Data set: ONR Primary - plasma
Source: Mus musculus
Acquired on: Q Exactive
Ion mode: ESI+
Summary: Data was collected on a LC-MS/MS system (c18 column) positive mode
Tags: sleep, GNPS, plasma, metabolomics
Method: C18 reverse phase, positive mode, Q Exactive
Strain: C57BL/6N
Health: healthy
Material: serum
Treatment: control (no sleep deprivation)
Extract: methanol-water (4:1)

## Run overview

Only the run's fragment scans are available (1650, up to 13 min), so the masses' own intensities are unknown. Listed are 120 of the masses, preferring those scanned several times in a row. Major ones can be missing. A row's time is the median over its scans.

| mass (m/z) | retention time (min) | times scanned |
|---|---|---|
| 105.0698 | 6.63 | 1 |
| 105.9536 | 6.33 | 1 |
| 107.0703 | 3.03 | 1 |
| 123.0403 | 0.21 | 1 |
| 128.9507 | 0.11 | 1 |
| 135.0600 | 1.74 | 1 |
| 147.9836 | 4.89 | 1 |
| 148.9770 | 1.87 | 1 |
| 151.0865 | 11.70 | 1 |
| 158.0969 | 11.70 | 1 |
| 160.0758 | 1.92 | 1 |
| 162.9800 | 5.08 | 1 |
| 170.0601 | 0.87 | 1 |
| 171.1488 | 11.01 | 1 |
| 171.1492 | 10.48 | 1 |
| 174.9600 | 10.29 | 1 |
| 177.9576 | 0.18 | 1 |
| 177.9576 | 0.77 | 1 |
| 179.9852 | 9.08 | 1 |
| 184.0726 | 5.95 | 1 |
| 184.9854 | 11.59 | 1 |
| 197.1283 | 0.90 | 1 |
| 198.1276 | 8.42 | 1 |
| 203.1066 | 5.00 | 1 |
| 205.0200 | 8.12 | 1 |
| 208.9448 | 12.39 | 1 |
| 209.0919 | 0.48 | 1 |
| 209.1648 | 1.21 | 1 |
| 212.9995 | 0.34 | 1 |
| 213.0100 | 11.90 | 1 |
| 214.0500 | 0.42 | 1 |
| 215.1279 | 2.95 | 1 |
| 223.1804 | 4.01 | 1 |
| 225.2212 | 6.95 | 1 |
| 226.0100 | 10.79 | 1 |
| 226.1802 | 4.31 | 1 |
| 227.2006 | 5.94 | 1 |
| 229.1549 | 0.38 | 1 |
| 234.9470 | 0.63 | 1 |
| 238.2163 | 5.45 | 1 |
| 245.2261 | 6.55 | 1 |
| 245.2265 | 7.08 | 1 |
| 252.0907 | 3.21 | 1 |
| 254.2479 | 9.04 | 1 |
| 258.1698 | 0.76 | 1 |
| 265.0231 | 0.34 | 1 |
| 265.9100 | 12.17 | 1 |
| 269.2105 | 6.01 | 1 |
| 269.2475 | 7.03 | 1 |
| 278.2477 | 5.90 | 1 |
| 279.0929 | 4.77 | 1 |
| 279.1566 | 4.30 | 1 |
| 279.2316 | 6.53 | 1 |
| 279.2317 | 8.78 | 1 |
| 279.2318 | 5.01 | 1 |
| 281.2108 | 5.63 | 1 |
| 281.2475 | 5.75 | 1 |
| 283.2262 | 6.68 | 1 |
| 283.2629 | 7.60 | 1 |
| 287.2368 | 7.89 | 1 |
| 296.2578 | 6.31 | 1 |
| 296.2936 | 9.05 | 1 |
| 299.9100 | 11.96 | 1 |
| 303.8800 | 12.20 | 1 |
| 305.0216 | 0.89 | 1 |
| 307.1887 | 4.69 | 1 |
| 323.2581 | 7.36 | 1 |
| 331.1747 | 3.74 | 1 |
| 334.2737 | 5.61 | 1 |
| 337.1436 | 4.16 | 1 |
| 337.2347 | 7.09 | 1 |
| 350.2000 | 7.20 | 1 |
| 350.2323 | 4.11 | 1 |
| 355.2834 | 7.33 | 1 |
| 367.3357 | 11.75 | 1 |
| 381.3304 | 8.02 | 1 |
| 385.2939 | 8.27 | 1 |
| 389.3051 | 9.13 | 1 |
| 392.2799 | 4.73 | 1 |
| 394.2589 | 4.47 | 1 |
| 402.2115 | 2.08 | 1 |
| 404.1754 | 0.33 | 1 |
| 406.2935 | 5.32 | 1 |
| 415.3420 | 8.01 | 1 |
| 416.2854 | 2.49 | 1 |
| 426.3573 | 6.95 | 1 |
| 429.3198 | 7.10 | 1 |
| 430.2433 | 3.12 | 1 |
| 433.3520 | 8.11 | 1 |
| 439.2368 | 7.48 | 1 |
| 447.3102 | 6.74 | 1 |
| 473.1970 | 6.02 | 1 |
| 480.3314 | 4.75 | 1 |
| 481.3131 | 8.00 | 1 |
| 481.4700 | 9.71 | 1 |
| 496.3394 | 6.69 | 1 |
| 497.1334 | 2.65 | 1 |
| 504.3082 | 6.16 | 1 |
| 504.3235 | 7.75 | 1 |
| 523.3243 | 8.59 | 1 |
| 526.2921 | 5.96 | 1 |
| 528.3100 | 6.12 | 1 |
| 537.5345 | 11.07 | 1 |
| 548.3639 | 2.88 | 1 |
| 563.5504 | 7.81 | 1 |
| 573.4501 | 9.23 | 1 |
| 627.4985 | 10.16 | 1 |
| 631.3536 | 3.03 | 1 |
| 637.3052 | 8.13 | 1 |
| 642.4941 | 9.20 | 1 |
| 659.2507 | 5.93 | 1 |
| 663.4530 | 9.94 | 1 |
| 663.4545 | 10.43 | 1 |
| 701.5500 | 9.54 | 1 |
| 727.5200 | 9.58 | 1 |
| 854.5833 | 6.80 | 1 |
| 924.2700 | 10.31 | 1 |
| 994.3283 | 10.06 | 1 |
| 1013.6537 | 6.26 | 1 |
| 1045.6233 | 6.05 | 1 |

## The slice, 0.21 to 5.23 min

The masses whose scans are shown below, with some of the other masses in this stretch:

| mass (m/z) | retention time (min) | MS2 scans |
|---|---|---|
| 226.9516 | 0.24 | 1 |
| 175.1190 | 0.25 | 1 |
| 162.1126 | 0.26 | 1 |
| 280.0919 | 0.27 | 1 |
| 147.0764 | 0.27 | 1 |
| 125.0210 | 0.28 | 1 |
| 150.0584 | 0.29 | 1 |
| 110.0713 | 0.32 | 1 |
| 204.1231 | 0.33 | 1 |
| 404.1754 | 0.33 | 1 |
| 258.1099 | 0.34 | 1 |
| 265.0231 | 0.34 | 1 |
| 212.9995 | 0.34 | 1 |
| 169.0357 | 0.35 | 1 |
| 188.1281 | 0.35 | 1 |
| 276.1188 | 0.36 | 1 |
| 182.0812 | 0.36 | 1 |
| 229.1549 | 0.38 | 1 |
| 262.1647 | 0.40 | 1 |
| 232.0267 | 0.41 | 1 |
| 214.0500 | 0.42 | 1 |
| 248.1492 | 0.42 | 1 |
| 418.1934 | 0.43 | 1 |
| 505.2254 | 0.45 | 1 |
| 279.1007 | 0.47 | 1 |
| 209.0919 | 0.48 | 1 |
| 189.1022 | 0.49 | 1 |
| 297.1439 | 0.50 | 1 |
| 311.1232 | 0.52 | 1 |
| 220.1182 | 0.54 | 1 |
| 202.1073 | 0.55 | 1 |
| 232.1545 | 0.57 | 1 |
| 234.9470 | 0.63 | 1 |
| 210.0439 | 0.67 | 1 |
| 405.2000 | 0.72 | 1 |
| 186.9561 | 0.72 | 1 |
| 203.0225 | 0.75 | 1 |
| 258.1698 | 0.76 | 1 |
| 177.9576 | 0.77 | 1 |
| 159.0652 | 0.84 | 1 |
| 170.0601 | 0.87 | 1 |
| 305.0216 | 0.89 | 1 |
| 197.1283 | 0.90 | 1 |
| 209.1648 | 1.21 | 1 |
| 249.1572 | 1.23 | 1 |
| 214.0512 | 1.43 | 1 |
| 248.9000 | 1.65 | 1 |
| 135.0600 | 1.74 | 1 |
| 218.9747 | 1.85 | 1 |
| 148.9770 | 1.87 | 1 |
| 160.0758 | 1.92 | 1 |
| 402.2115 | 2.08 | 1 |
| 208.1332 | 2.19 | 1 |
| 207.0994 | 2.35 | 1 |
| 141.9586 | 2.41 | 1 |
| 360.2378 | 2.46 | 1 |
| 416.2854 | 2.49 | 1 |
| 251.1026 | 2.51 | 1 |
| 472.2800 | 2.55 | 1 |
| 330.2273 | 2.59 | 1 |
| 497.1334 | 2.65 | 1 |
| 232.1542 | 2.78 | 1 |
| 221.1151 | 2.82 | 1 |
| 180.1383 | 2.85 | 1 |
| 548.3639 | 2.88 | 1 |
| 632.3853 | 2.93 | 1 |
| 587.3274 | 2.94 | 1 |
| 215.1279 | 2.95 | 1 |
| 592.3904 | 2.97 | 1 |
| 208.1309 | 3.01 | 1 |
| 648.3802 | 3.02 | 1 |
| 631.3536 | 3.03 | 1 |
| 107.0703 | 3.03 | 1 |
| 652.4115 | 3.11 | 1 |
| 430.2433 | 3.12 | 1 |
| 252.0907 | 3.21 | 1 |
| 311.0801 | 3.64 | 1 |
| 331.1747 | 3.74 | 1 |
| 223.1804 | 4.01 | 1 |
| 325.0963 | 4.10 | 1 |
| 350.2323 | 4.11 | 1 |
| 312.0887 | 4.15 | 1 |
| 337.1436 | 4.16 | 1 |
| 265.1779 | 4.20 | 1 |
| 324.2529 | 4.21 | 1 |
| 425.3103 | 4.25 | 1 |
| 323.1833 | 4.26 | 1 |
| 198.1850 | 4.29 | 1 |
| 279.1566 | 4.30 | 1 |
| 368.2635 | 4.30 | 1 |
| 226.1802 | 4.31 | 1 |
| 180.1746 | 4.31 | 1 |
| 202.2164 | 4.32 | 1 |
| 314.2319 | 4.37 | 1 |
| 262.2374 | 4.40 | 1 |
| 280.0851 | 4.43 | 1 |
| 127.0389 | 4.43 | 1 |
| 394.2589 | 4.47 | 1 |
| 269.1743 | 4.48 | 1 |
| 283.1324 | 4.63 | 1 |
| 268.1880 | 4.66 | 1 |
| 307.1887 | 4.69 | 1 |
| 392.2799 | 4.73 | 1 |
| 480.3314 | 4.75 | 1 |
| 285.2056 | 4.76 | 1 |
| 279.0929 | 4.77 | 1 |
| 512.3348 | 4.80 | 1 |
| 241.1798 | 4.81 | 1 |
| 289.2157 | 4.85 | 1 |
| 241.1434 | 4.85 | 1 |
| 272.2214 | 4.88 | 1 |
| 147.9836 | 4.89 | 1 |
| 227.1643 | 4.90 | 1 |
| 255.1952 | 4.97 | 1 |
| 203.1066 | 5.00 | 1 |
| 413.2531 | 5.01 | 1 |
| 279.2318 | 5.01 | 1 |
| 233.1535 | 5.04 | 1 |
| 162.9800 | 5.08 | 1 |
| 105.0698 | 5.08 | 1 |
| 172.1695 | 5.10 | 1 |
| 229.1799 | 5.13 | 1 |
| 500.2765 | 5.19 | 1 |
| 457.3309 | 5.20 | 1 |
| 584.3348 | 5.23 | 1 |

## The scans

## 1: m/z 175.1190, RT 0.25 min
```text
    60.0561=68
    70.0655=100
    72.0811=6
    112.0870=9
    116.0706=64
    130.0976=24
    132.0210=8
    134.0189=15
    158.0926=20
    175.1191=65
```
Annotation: [M+H]+, C6H14N4O2, N=C(N)NCCCC(N)C(=O)O, Arginine [level 2].
Peaks: 70.0655 C4H8N+ | 72.0811 C4H10N+ | 112.0870 C5H10N3+ (loss of CH5NO2) | 116.0706 C5H10NO2+ (piece *CCCC(N)C(=O)O) | 130.0976 C5H12N3O+ (loss of CH3NO) | 158.0926 C6H12N3O2+ (loss of NH3) | 175.1191 precursor

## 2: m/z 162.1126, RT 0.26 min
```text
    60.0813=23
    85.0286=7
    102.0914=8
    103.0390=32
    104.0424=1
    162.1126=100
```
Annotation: Composition C7H16NO3+; not identified further. Confidence 1.00.
Peaks: 60.0813 C3H10N+ | 85.0286 C4H5O2+ | 102.0914 C5H12NO+ (loss of C2H4O2) | 103.0390 C4H7O3+ (loss of C3H9N) | 162.1126 precursor

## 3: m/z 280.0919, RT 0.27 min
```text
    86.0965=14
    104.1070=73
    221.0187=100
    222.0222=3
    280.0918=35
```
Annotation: [M+Na]+ of C8H20NO6P: Glycero-3-phosphocholine, C[N+](C)(C)CCOP(=O)([O-])OCC(O)CO. Confidence 0.98. Class: Glycerophospholipids.
Ranked candidates for C8H20NO6P [M+Na]+: Glycero-3-phosphocholine, C[N+](C)(C)CCOP(=O)([O-])OCC(O)CO 98% | none of these 2%
Peaks: 86.0965 C5H12N+ | 104.1070 C5H14NO+ choline | 221.0187 C5H11NaO6P+ (piece *CCOP(=O)([O-])OCC(O)CO) | 280.0918 precursor

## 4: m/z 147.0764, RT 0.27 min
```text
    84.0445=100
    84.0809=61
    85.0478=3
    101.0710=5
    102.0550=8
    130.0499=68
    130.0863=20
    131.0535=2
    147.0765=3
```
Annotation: Neutral formula C5H10N2O3 ([M+H]+); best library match Glutamine, SMILES NC(=O)CCC(N)C(=O)O.
Peaks: 84.0445 C4H6NO+ (loss of CH5NO2) | 101.0710 C4H9N2O+ (loss of CH2O2) | 102.0550 C4H8NO2+ (loss of CH3NO) | 130.0499 C5H8NO3+ (loss of NH3) | 147.0765 precursor

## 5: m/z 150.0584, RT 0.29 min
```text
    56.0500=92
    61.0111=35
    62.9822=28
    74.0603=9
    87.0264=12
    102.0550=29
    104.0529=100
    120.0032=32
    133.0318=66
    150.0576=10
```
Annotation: [M+H]+ of Methionine (C5H11NO2S); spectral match. CSCCC(N)C(=O)O.
Peaks: 56.0500 C3H6N+ (loss of C2H6O2S) | 61.0111 C2H5S+ (loss of C3H7NO2) | 74.0603 C3H8NO+ (loss of C2H4OS) | 87.0264 C4H7S+ (loss of CH5NO2) | 102.0550 C4H8NO2+ (loss of CH4S) | 104.0529 C4H10NS+ (loss of CH2O2) | 133.0318 C5H9O2S+ (loss of NH3) | 150.0576 precursor

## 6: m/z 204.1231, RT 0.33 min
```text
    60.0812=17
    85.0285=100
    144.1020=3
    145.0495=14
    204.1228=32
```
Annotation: Composition C9H18NO4+; not identified further. Confidence 1.00. Class: Carboxylic acids and derivatives.
Peaks: 60.0812 C3H10N+ | 85.0285 C4H5O2+ | 145.0495 C6H9O4+ (loss of C3H9N) | 204.1228 precursor

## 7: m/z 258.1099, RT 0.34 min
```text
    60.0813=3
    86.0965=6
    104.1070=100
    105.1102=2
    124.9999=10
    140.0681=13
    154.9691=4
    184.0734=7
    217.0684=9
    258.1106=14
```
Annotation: Elutes with scan 3, and the two masses fit one molecule, C8H20NO6P, as [M+Na]+ there and [M+H]+ here. Going by this scan only: [M]+, C8H21NO6P, C[N+](C)(C)CCOP(=O)(O)OCC(O)CO, Glycero-3-phosphocholine [level 2].
Peaks: 60.0813 C3H10N+ | 86.0965 C5H12N+ | 104.1070 C5H14NO+ | 124.9999 C2H6O4P+ | 184.0734 C5H15NO4P+ (loss of C3H6O2) | 258.1106 precursor

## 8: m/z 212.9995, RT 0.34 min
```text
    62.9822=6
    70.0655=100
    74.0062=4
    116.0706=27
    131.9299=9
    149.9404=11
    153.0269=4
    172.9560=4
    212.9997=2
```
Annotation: Formula: undetermined. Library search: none.

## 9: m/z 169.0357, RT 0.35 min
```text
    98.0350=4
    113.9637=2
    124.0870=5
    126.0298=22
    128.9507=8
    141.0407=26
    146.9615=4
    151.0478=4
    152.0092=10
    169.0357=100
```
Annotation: [M+H]+ of C5H4N4O3, probably Uric acid, O=c1[nH]c(=O)c2[nH]c(O)nc2[nH]1. Confidence 0.84. Class: Imidazopyrimidines.
Ranked candidates for C5H4N4O3 [M+H]+: Uric acid, O=c1[nH]c(=O)c2[nH]c(O)nc2[nH]1 84% | 2,4-dihydro-1H-pyrazolo[4,3-d]pyrimidine-3,5,7-trione, O=c1[nH]c(=O)c2[nH][nH]c(=O)c2[nH]1 3% | none of these 13%
Peaks: 98.0350 C3H4N3O+ (loss of C2HNO2) | 126.0298 C4H4N3O2+ (loss of HNCO) | 141.0407 C4H5N4O2+ (loss of CO) | 169.0357 precursor

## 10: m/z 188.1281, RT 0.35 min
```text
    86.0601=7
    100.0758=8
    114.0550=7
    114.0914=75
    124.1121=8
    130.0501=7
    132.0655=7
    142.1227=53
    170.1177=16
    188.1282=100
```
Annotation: Likely formula C9H17NO3 ([M+H]+, ion C9H18NO3+). Confidence 0.91.
Peaks: 86.0601 C4H8NO+ | 100.0758 C5H10NO+ (loss of C4H8O2) | 114.0550 C5H8NO2+ (loss of C4H10O) | 114.0914 C6H12NO+ (loss of C3H6O2) | 124.1121 C8H14N+ (loss of CH2O2 + H2O) | 130.0501 C5H8NO3+ (loss of C4H10) | 132.0655 C5H10NO3+ (loss of C4H8) | 142.1227 C8H16NO+ (loss of CH2O2) | 170.1177 C9H16NO2+ (loss of H2O) | 188.1282 precursor

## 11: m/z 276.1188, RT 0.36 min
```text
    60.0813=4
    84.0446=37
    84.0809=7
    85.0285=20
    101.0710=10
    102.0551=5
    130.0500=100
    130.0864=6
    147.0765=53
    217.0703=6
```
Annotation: Composition C10H18N3O6+; not identified further. Confidence 1.00. Class: Carboxylic acids and derivatives.
Peaks: 60.0813 C3H10N+ | 84.0446 C4H6NO+ | 84.0809 C5H10N+ | 85.0285 C4H5O2+ | 101.0710 C4H9N2O+ | 102.0551 C4H8NO2+ | 130.0500 C5H8NO3+ | 130.0864 C6H12NO2+ | 147.0765 C5H11N2O3+ | 217.0703 C9H13O6+ (loss of CH5N3)

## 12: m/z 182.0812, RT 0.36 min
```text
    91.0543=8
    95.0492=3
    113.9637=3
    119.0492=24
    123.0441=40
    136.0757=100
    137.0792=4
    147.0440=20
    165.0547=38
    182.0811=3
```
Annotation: Neutral formula C9H11NO3 ([M+H]+); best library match Tyrosine, SMILES C(c1ccc(O)cc1)C(N)C(=O)O.
Peaks: 91.0543 C7H7+ (loss of C2H5NO3) | 95.0492 C6H7O+ (loss of C3H5NO2) | 119.0492 C8H7O+ (loss of CH5NO2) | 123.0441 C7H7O2+ (loss of C2H5NO) | 136.0757 C8H10NO+ (loss of CH2O2) | 147.0440 C9H7O2+ (loss of H2O + NH3) | 165.0547 C9H9O3+ (loss of NH3) | 182.0811 precursor

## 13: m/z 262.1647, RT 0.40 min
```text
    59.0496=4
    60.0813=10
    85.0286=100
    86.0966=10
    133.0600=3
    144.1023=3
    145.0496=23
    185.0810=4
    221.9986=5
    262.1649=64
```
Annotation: CAR 5:0;O, C12H23NO5, [M+H]+; acylcarnitine by its class-specific fragments.
Peaks: 60.0813 C3H10N+ | 85.0286 C4H5O2+ | 86.0966 C5H12N+ | 145.0496 C6H9O4+ | 185.0810 C9H13O4+ | 262.1649 precursor

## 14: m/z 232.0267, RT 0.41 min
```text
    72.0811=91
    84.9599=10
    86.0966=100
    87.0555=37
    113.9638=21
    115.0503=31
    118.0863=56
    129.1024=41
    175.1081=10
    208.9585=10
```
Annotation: Formula: undetermined. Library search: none.

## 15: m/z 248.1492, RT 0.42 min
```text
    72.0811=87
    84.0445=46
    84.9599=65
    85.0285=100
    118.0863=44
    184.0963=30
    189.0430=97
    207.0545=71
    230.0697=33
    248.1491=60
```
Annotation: acylcarnitine; CAR 4:0;O; C11H21NO5; [M+H]+.
Peaks: 72.0811 C4H10N+ | 84.0445 C4H6NO+ | 85.0285 C4H5O2+ | 118.0863 C5H12NO2+ | 184.0963 C9H14NO3+ | 248.1491 precursor

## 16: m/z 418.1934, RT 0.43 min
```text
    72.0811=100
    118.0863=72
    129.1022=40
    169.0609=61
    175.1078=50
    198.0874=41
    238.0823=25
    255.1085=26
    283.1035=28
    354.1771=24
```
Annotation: Likely formula C16H27N5O8 ([M+H]+, ion C16H28N5O8+). Confidence 1.00. Class: Polypeptides.
Ranked candidates for C16H27N5O8 [M+H]+: CC(C)C(NC(=O)CNC(=O)CNC(=O)CNC(=O)C(N)CCC(=O)O)C(=O)O (in silico) 21% | none of these 79%
Peaks: 72.0811 C4H10N+ | 118.0863 C5H12NO2+ | 129.1022 C6H13N2O+ | 169.0609 C7H9N2O3+ | 175.1078 C7H15N2O3+ | 198.0874 C8H12N3O3+ | 238.0823 C10H12N3O4+ | 283.1035 C11H15N4O5+ | 354.1771 C15H24N5O5+ (loss of CH2O2 + H2O)

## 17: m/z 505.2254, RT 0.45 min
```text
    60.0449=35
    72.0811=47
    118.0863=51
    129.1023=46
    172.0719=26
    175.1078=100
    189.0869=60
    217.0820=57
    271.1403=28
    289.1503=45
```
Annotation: Likely formula C19H32N6O10 ([M+H]+, ion C19H33N6O10+). Confidence 0.92. Class: Polypeptides.
Ranked candidates for C19H32N6O10 [M+H]+: CC(C)C(NC(=O)CNC(=O)CNC(=O)CNC(=O)C(CCC(=O)O)NC(=O)C(N)CO)C(=O)O (in silico) 19% | none of these 81%
Peaks: 60.0449 C2H6NO+ | 72.0811 C4H10N+ | 118.0863 C5H12NO2+ | 129.1023 C6H13N2O+ | 172.0719 C6H10N3O3+ | 175.1078 C7H15N2O3+ | 189.0869 C7H13N2O4+ | 217.0820 C8H13N2O5+ | 271.1403 C11H19N4O4+ | 289.1503 C11H21N4O5+

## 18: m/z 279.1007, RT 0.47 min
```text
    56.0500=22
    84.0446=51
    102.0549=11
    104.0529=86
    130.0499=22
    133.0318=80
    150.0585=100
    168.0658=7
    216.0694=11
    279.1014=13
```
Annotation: C10H18N2O5S, seen as [M+H]+. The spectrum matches gamma-Glutamylmethionine, CSCCC(N=C(O)CCC(N)C(=O)O)C(=O)O (MSI level 2).
Peaks: 56.0500 C3H6N+ | 84.0446 C4H6NO+ | 102.0549 C4H8NO2+ (piece *CCC(N)C(=O)O) | 104.0529 C4H10NS+ | 130.0499 C5H8NO3+ | 133.0318 C5H9O2S+ (piece *C(CCSC)C(=O)O) | 150.0585 C5H12NO2S+ | 168.0658 C8H10NO3+ | 216.0694 C9H14NO3S+ (loss of CH5NO2) | 279.1014 precursor

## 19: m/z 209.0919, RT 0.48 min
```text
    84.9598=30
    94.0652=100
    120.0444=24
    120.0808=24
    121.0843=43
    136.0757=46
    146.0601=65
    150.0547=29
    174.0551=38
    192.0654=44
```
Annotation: Tentative: Kynurenine (C10H12N2O3, [M+H]+), Nc1ccccc1C(=O)CC(N)C(=O)O, or a close isomer. Belongs to Organic oxygen compounds / Organooxygen compounds.
Peaks: 94.0652 C6H8N+ | 120.0444 C7H6NO+ (loss of C3H7NO2) | 136.0757 C8H10NO+ (loss of C2H3NO2) | 146.0601 C9H8NO+ (loss of CH5NO2) | 150.0547 C8H8NO2+ (loss of C2H5NO) | 174.0551 C10H8NO2+ (loss of H2O + NH3) | 192.0654 C10H10NO3+ (loss of NH3)

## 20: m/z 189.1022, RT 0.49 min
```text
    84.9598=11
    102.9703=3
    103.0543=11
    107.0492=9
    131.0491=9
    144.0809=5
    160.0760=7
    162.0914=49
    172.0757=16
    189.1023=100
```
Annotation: Composition C11H13N2O+; not identified further. Confidence 0.98.
Peaks: 103.0543 C8H7+ (loss of C3H6N2O) | 107.0492 C7H7O+ (loss of C4H6N2) | 131.0491 C9H7O+ (loss of C2H6N2) | 144.0809 C10H10N+ (loss of CH3NO) | 160.0760 C10H10NO+ (loss of CH3N) | 162.0914 C10H12NO+ (loss of HCN) | 172.0757 C11H10NO+ (loss of NH3) | 189.1023 precursor

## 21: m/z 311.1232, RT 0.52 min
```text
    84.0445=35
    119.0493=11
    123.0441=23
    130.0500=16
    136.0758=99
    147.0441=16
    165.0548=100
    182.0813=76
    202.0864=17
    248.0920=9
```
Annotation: [M+H]+, C14H18N2O6, C(N)(CCC(O)=NC(Cc1ccc(O)cc1)C(=O)O)C(=O)O, Glutamyltyrosine [level 2].
Peaks: 84.0445 C4H6NO+ | 119.0493 C8H7O+ | 123.0441 C7H7O2+ | 130.0500 C5H8NO3+ | 136.0758 C8H10NO+ tyrosine immonium | 147.0441 C9H7O2+ | 165.0548 C9H9O3+ (piece *C(Cc1ccc(O)cc1)C(=O)O) | 182.0813 C9H12NO3+ | 202.0864 C12H12NO2+ | 248.0920 C13H14NO4+ (loss of CH5NO2)

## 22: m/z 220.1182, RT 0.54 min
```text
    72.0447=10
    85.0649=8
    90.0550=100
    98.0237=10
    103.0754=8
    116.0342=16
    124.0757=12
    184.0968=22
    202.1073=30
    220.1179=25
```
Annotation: [M+H]+ of pantothenic acid (C9H17NO5); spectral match. N(CCC(=O)O)C(=O)C(O)C(C)(C)CO. Compound class: Organooxygen compounds.
Peaks: 72.0447 C3H6NO+ | 85.0649 C5H9O+ | 90.0550 C3H8NO2+ | 98.0237 C4H4NO2+ | 103.0754 C5H11O2+ (piece *C(O)C(C)(C)CO) | 116.0342 C4H6NO3+ (piece *C(=O)NCCC(=O)O) | 124.0757 C7H10NO+ | 184.0968 C9H14NO3+ (loss of 2 H2O) | 202.1073 C9H16NO4+ (loss of H2O) | 220.1179 precursor

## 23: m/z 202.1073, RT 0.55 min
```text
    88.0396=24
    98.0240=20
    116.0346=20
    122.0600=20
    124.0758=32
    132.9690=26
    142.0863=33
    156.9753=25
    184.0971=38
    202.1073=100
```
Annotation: Appears at about the same time as scan 22, and the two masses fit one molecule, C9H17NO5, as [M+H]+ there and [M+H-H2O]+ here. The ion is then C9H16NO4+.
Peaks: 88.0396 C3H6NO2+ | 98.0240 C4H4NO2+ | 116.0346 C4H6NO3+ (loss of C5H10O) | 122.0600 C7H8NO+ | 124.0758 C7H10NO+ (loss of C2H6O3) | 142.0863 C7H12NO2+ (loss of C2H4O2) | 184.0971 C9H14NO3+ (loss of H2O) | 202.1073 precursor

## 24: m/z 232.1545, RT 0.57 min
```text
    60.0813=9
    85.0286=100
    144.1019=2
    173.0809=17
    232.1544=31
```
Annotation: [M]+ of CAR 4:0, C11H22NO4; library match, given at the level the spectrum supports.
Peaks: 60.0813 C3H10N+ | 85.0286 C4H5O2+ | 144.1019 C7H14NO2+ (loss of C4H8O2) | 173.0809 C8H13O4+ (loss of C3H9N) | 232.1544 precursor

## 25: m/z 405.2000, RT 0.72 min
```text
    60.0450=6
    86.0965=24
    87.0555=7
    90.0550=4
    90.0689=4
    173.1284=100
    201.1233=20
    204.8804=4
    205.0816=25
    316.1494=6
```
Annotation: Likely formula C16H28N4O8 ([M+H]+, ion C16H29N4O8+). Confidence 0.98. Class: Polypeptides.
Ranked candidates for C16H28N4O8 [M+H]+: CC(C)CC(NC(=O)C(N)CO)C(=O)NC(CC(=O)O)C(=O)NC(C)C(=O)O (in silico) 17% | none of these 83%
Peaks: 60.0450 C2H6NO+ | 86.0965 C5H12N+ | 87.0555 C3H7N2O+ | 90.0550 C3H8NO2+ | 173.1284 C8H17N2O2+ | 201.1233 C9H17N2O3+ | 205.0816 C7H13N2O5+ | 316.1494 C13H22N3O6+ (loss of C3H7NO2)

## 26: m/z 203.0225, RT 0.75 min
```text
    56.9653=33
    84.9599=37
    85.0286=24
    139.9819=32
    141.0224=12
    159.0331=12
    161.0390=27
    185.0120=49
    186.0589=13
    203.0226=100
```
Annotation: Probably not a sample metabolite as such: calcium adduct ion, CaC7H10NO2Na+. Confidence 0.64.

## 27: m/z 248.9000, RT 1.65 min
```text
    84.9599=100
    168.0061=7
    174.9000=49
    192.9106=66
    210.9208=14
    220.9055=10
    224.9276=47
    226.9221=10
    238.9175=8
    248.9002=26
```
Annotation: Reads as inorganic or metal-containing ion. Confidence 0.80.

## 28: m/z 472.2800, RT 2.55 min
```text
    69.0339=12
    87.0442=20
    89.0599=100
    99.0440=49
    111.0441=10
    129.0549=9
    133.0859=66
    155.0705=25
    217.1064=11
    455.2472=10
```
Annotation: Low-mass fragments fit 155.0705 C8H11O3+, 133.0859 C6H13O3+, 129.0549 C6H9O3+, 111.0441 C6H7O2+, 99.0440 C5H7O2+, 89.0599 C4H9O2+, 87.0442 C4H7O2+, 69.0339 C4H5O+. Commonly read as 133.0859 (polyethylene glycol unit), 89.0599 (polyethylene glycol unit), though other structures fit. Formula: undetermined. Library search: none.

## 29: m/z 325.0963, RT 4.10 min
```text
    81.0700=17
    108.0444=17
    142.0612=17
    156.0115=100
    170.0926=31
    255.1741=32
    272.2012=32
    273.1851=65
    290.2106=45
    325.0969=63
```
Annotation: Likely formula C13H16N4O4S ([M+H]+, ion C13H17N4O4S+). Confidence 0.98. Class: Benzene and substituted derivatives.
Peaks: 81.0700 C6H9+ | 108.0444 C6H6NO+ | 142.0612 C5H8N3O2+ | 156.0115 C6H6NO2S+ | 170.0926 C7H12N3O2+ | 325.0969 precursor

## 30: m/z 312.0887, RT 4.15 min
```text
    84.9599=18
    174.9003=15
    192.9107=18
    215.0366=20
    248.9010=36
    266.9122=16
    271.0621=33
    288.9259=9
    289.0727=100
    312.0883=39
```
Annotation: Formula: undetermined. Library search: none.

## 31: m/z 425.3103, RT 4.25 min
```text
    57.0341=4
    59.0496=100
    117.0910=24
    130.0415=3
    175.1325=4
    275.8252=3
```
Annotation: [M+H]+ of C21H44O8: PPG (7), CC(O)COC(C)COC(C)COC(C)COC(C)COC(C)COC(C)CO. Confidence 0.97. Class: Organooxygen compounds.
Ranked candidates for C21H44O8 [M+H]+: PPG (7), CC(O)COC(C)COC(C)COC(C)COC(C)COC(C)COC(C)CO 97% | none of these 3%
Peaks: 59.0496 C3H7O+ | 117.0910 C6H13O2+

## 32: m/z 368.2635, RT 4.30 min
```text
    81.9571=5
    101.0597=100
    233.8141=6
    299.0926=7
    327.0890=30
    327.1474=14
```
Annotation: Likely formula C17H34O7 ([M+NH4]+, ion C17H38NO7+). Confidence 0.90. Class: Organooxygen compounds. A better scan would help confirm this.
Ranked candidates for C17H34O7 [M+NH4]+: CC(=O)OCC(C)OCC(C)OCC(C)OCC(C)OCC(C)O (in silico) 6% | CC(=O)OC(C)COC(C)COC(C)COC(C)COC(C)CO (in silico) 4% | none of these 90%
Peaks: 101.0597 C5H9O2+

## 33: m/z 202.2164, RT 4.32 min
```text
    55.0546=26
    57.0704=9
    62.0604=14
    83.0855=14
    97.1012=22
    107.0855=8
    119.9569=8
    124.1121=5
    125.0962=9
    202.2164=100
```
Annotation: Likely formula C12H27NO ([M+H]+, ion C12H28NO+). Confidence 0.85.
Peaks: 55.0546 C4H7+ | 57.0704 C4H9+ | 62.0604 C2H8NO+ | 83.0855 C6H11+ | 97.1012 C7H13+ | 202.2164 precursor

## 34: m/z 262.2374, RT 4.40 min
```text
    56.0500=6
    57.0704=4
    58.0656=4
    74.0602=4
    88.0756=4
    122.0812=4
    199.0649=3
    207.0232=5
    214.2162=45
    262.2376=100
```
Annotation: Composition C14H32NO3+; not identified further. Confidence 0.98.
Peaks: 56.0500 C3H6N+ | 57.0704 C4H9+ | 58.0656 C3H8N+ | 74.0602 C3H8NO+ | 88.0756 C4H10NO+ | 122.0812 C4H12NO3+ | 214.2162 C13H28NO+ (loss of CH4O2) | 262.2376 precursor

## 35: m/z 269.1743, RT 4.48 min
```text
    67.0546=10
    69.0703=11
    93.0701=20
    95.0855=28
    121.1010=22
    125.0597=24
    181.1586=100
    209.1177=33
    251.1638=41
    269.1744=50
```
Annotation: Composition C15H25O4+; not identified further. Confidence 0.99.
Peaks: 67.0546 C5H7+ | 69.0703 C5H9+ | 93.0701 C7H9+ | 95.0855 C7H11+ | 121.1010 C9H13+ | 125.0597 C7H9O2+ | 181.1586 C12H21O+ (loss of C3H4O3) | 209.1177 C12H17O3+ (loss of C3H8O) | 251.1638 C15H23O3+ (loss of H2O) | 269.1744 precursor

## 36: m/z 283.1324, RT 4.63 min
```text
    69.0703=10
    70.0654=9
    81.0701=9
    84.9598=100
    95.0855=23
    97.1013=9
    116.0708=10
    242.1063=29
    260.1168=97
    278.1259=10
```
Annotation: Low-mass fragments fit 116.0708 C5H10NO2+, 97.1013 C7H13+, 95.0855 C7H11+, 81.0701 C6H9+, 70.0654 C4H8N+, 69.0703 C5H9+. Formula: undetermined. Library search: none.

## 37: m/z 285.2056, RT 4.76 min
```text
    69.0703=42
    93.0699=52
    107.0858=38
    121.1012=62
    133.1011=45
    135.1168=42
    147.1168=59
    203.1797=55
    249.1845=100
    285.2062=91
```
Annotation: Composition C16H29O4+; not identified further. Confidence 1.00.
Peaks: 69.0703 C5H9+ | 93.0699 C7H9+ | 107.0858 C8H11+ | 121.1012 C9H13+ | 133.1011 C10H13+ | 135.1168 C10H15+ | 147.1168 C11H15+ | 203.1797 C15H23+ | 249.1845 C16H25O2+ (loss of 2 H2O) | 285.2062 precursor

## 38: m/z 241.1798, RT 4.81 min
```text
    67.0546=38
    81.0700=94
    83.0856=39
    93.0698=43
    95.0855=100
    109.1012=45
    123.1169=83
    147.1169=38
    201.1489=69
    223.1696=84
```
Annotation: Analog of FA 18:2;O; mass difference -56.0626, -C4H8. Ion C14H25O3+, neutral C14H24O3. The formula is firmer than the structure.
Peaks: 67.0546 C5H7+ | 81.0700 C6H9+ | 83.0856 C6H11+ | 93.0698 C7H9+ | 95.0855 C7H11+ | 109.1012 C8H13+ | 123.1169 C9H15+ | 147.1169 C11H15+ | 223.1696 C14H23O2+ (loss of H2O)

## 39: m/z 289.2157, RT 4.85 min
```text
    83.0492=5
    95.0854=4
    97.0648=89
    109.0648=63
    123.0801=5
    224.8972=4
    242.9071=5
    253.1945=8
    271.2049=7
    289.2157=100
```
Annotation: Putatively Testosterone (C19H28O2, [M+H]+): CC12CCC(=O)C=C1CCC1C2CCC2(C)C(O)CCC12. Belongs to Lipids and lipid-like molecules / Steroids and steroid derivatives.
Peaks: 83.0492 C5H7O+ | 95.0854 C7H11+ | 97.0648 C6H9O+ | 109.0648 C7H9O+ | 123.0801 C8H11O+ | 253.1945 C19H25+ (loss of 2 H2O) | 271.2049 C19H27O+ (loss of H2O) | 289.2157 precursor

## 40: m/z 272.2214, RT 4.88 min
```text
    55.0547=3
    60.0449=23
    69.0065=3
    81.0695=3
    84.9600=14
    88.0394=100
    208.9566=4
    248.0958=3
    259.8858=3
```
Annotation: Best ion formula, uncertain: C15H30NO3+. Confidence 0.68.
Peaks: 60.0449 C2H6NO+ | 88.0394 C3H6NO2+

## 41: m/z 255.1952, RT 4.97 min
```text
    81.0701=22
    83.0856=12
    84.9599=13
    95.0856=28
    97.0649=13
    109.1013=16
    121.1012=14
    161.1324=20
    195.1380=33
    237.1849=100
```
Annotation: Composition C15H27O3+; not identified further. Confidence 1.00.
Peaks: 81.0701 C6H9+ | 83.0856 C6H11+ | 95.0856 C7H11+ | 97.0649 C6H9O+ | 109.1013 C8H13+ | 121.1012 C9H13+ | 161.1324 C12H17+ | 195.1380 C12H19O2+ (loss of C3H8O) | 237.1849 C15H25O2+ (loss of H2O)

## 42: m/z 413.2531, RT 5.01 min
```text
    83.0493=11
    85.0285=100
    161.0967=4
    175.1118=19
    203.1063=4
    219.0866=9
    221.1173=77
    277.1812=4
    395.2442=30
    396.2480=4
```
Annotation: Best ion formula, uncertain: C22H37O7+. Confidence 0.80.
Peaks: 83.0493 C5H7O+ | 85.0285 C4H5O2+ | 161.0967 C11H13O+ | 175.1118 C12H15O+ | 203.1063 C13H15O2+ | 219.0866 C9H15O6+ | 221.1173 C13H17O3+ | 395.2442 C22H35O6+ (loss of H2O)

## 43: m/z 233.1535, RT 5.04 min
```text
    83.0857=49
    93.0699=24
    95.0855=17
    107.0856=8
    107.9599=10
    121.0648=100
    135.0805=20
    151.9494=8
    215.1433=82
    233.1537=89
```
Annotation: Composition C15H21O2+; not identified further. Confidence 1.00.
Peaks: 83.0857 C6H11+ | 93.0699 C7H9+ | 95.0855 C7H11+ | 107.0856 C8H11+ | 121.0648 C8H9O+ | 135.0805 C9H11O+ (loss of C6H10O) | 215.1433 C15H19O+ (loss of H2O) | 233.1537 precursor

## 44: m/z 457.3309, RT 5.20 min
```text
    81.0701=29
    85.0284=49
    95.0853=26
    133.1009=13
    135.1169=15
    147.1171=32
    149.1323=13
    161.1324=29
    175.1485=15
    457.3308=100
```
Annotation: Composition C29H45O4+; not identified further. Confidence 0.94.
Peaks: 81.0701 C6H9+ | 85.0284 C4H5O2+ | 95.0853 C7H11+ | 133.1009 C10H13+ | 135.1169 C10H15+ | 147.1171 C11H15+ | 149.1323 C11H17+ | 161.1324 C12H17+ | 175.1485 C13H19+ | 457.3308 precursor

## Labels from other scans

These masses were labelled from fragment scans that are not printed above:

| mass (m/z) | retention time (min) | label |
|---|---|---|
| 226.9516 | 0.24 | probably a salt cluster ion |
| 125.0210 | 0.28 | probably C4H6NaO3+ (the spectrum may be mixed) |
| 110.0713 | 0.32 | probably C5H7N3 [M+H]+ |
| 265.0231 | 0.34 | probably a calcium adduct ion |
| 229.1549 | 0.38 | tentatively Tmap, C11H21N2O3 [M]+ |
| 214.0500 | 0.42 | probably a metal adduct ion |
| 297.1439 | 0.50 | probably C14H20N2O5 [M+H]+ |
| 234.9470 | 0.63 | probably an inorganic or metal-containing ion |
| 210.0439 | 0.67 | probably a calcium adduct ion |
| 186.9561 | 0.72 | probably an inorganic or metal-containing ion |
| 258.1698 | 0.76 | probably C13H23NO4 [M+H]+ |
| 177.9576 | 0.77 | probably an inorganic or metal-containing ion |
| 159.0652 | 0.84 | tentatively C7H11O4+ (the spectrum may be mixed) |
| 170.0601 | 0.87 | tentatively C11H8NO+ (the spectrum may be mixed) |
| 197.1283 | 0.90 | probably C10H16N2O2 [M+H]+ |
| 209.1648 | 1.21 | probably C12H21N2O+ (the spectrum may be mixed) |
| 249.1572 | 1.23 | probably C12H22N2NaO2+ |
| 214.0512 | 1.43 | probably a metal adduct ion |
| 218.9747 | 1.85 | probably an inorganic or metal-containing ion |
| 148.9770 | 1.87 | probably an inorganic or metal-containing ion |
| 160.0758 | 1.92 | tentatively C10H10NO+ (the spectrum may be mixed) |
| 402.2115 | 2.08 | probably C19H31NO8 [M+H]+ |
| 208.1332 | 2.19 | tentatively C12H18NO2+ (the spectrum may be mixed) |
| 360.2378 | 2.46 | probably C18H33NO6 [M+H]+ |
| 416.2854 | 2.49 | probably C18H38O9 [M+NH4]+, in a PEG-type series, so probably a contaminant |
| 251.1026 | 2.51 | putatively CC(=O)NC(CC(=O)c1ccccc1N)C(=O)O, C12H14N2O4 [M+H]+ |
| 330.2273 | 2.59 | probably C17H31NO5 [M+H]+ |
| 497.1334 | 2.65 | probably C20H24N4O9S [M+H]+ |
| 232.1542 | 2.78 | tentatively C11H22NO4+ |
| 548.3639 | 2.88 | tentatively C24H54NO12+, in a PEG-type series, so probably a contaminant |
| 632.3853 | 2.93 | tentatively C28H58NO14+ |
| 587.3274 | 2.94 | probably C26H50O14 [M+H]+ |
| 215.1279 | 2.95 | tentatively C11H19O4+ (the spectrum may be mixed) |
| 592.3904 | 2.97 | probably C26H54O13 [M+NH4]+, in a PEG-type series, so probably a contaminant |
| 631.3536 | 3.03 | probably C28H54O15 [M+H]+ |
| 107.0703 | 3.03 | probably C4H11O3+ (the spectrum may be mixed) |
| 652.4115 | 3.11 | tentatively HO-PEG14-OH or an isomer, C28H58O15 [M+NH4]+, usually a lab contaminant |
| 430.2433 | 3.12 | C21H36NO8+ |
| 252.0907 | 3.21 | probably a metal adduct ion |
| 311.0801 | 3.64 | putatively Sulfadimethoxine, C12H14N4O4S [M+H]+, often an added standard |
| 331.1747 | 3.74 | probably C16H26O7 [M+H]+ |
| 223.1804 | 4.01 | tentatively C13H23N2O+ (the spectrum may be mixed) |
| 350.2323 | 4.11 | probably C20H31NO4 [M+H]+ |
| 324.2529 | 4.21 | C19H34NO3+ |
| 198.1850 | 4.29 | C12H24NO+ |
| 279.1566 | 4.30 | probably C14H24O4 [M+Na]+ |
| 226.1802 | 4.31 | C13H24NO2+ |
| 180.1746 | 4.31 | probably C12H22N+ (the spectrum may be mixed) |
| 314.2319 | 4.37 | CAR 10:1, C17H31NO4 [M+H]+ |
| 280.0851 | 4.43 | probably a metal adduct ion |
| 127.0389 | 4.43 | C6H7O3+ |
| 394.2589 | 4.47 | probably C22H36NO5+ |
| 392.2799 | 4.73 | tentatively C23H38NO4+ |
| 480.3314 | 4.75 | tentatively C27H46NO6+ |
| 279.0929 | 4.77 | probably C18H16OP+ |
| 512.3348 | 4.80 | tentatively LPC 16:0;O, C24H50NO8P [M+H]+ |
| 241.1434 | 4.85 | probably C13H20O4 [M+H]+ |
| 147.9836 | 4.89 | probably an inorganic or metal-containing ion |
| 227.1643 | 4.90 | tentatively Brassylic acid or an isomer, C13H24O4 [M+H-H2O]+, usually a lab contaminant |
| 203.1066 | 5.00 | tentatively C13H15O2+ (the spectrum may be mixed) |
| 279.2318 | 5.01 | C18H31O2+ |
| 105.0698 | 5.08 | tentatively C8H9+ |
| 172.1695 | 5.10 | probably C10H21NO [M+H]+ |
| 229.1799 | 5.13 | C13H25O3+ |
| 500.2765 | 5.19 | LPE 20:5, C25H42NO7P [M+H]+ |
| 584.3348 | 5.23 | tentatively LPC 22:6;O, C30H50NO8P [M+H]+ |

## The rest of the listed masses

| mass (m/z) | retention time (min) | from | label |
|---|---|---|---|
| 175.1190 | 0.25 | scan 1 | putatively Arginine, C6H14N4O2 [M+H]+ |
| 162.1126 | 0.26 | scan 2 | C7H16NO3+ |
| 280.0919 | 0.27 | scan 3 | Glycero-3-phosphocholine, C8H20NO6P [M+Na]+ |
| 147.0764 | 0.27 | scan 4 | putatively Glutamine, C5H10N2O3 [M+H]+ |
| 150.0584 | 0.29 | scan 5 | putatively Methionine, C5H11NO2S [M+H]+ |
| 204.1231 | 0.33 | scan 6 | C9H18NO4+ |
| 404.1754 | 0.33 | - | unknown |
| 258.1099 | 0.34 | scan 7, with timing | putatively Glycero-3-phosphocholine, C8H21NO6P [M]+, though it may just be [M+H]+ of the molecule that gives 280.0919 (Glycero-3-phosphocholine) |
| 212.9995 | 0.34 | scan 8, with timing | probably [M+2Na-H]+ of the molecule that gives 169.0357 (likely Uric acid) |
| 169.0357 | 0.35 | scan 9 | likely Uric acid, C5H4N4O3 [M+H]+ |
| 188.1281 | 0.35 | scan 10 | probably C9H17NO3 [M+H]+ |
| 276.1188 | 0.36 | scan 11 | C10H18N3O6+ |
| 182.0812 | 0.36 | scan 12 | putatively Tyrosine, C9H11NO3 [M+H]+ |
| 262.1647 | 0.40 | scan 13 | CAR 5:0;O, C12H23NO5 [M+H]+ |
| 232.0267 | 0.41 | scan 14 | unknown |
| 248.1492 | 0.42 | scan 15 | CAR 4:0;O, C11H21NO5 [M+H]+ |
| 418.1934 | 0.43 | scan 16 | probably C16H27N5O8 [M+H]+ |
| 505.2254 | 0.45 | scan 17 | probably C19H32N6O10 [M+H]+ |
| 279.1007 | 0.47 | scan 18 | putatively gamma-Glutamylmethionine, C10H18N2O5S [M+H]+ |
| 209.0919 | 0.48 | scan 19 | tentatively Kynurenine or an isomer, C10H12N2O3 [M+H]+ |
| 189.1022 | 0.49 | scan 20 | C11H13N2O+ |
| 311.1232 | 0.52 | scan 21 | putatively Glutamyltyrosine, C14H18N2O6 [M+H]+ |
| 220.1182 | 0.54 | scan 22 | putatively pantothenic acid, C9H17NO5 [M+H]+ |
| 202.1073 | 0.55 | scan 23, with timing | probably [M+H-H2O]+ of the molecule that gives 220.1182 (putatively pantothenic acid) |
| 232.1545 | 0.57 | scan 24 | putatively CAR 4:0, C11H22NO4 [M]+ |
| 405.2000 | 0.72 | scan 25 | probably C16H28N4O8 [M+H]+ |
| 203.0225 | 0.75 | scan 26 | probably a calcium adduct ion |
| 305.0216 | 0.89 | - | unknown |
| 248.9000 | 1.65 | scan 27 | probably an inorganic or metal-containing ion |
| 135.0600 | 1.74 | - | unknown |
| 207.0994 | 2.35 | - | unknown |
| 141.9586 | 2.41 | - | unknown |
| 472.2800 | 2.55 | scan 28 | unknown |
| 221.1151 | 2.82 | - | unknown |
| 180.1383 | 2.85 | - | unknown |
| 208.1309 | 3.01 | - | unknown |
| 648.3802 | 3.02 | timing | probably [M+NH4]+ of the molecule that gives 631.3536 (C28H54O15) |
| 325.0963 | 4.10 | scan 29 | probably C13H16N4O4S [M+H]+ |
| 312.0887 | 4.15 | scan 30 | unknown |
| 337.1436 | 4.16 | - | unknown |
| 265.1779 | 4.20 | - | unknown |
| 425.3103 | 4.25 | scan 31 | PPG (7), C21H44O8 [M+H]+, usually a lab contaminant |
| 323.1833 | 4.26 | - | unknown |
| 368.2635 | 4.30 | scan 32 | probably C17H34O7 [M+NH4]+ |
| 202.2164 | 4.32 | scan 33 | probably C12H27NO [M+H]+ |
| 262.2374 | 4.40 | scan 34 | C14H32NO3+ |
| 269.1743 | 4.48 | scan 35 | C15H25O4+ |
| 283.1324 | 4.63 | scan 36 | unknown |
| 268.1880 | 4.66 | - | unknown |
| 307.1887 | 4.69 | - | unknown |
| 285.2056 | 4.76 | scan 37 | C16H29O4+ |
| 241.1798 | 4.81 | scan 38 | C14H25O3+ |
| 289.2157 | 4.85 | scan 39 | putatively Testosterone, C19H28O2 [M+H]+ |
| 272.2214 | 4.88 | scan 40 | tentatively C15H30NO3+ |
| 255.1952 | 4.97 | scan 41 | C15H27O3+ |
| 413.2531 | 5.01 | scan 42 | tentatively C22H37O7+ |
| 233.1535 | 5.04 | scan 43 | C15H21O2+ |
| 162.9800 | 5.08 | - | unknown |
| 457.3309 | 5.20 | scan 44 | C29H45O4+ |

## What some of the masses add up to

- At 0.35 min, 2 masses probably come from one molecule, likely Uric acid (C5H4N4O3): 169.0357 [M+H]+ and 212.9995 [M+2Na-H]+.
- At 0.54 min, 2 masses probably come from one molecule, putatively pantothenic acid (C9H17NO5): 220.1182 [M+H]+ and 202.1073 [M+H-H2O]+.
- At 3.03 min, 2 masses probably come from one molecule, C28H54O15: 631.3536 [M+H]+ and 648.3802 [M+NH4]+.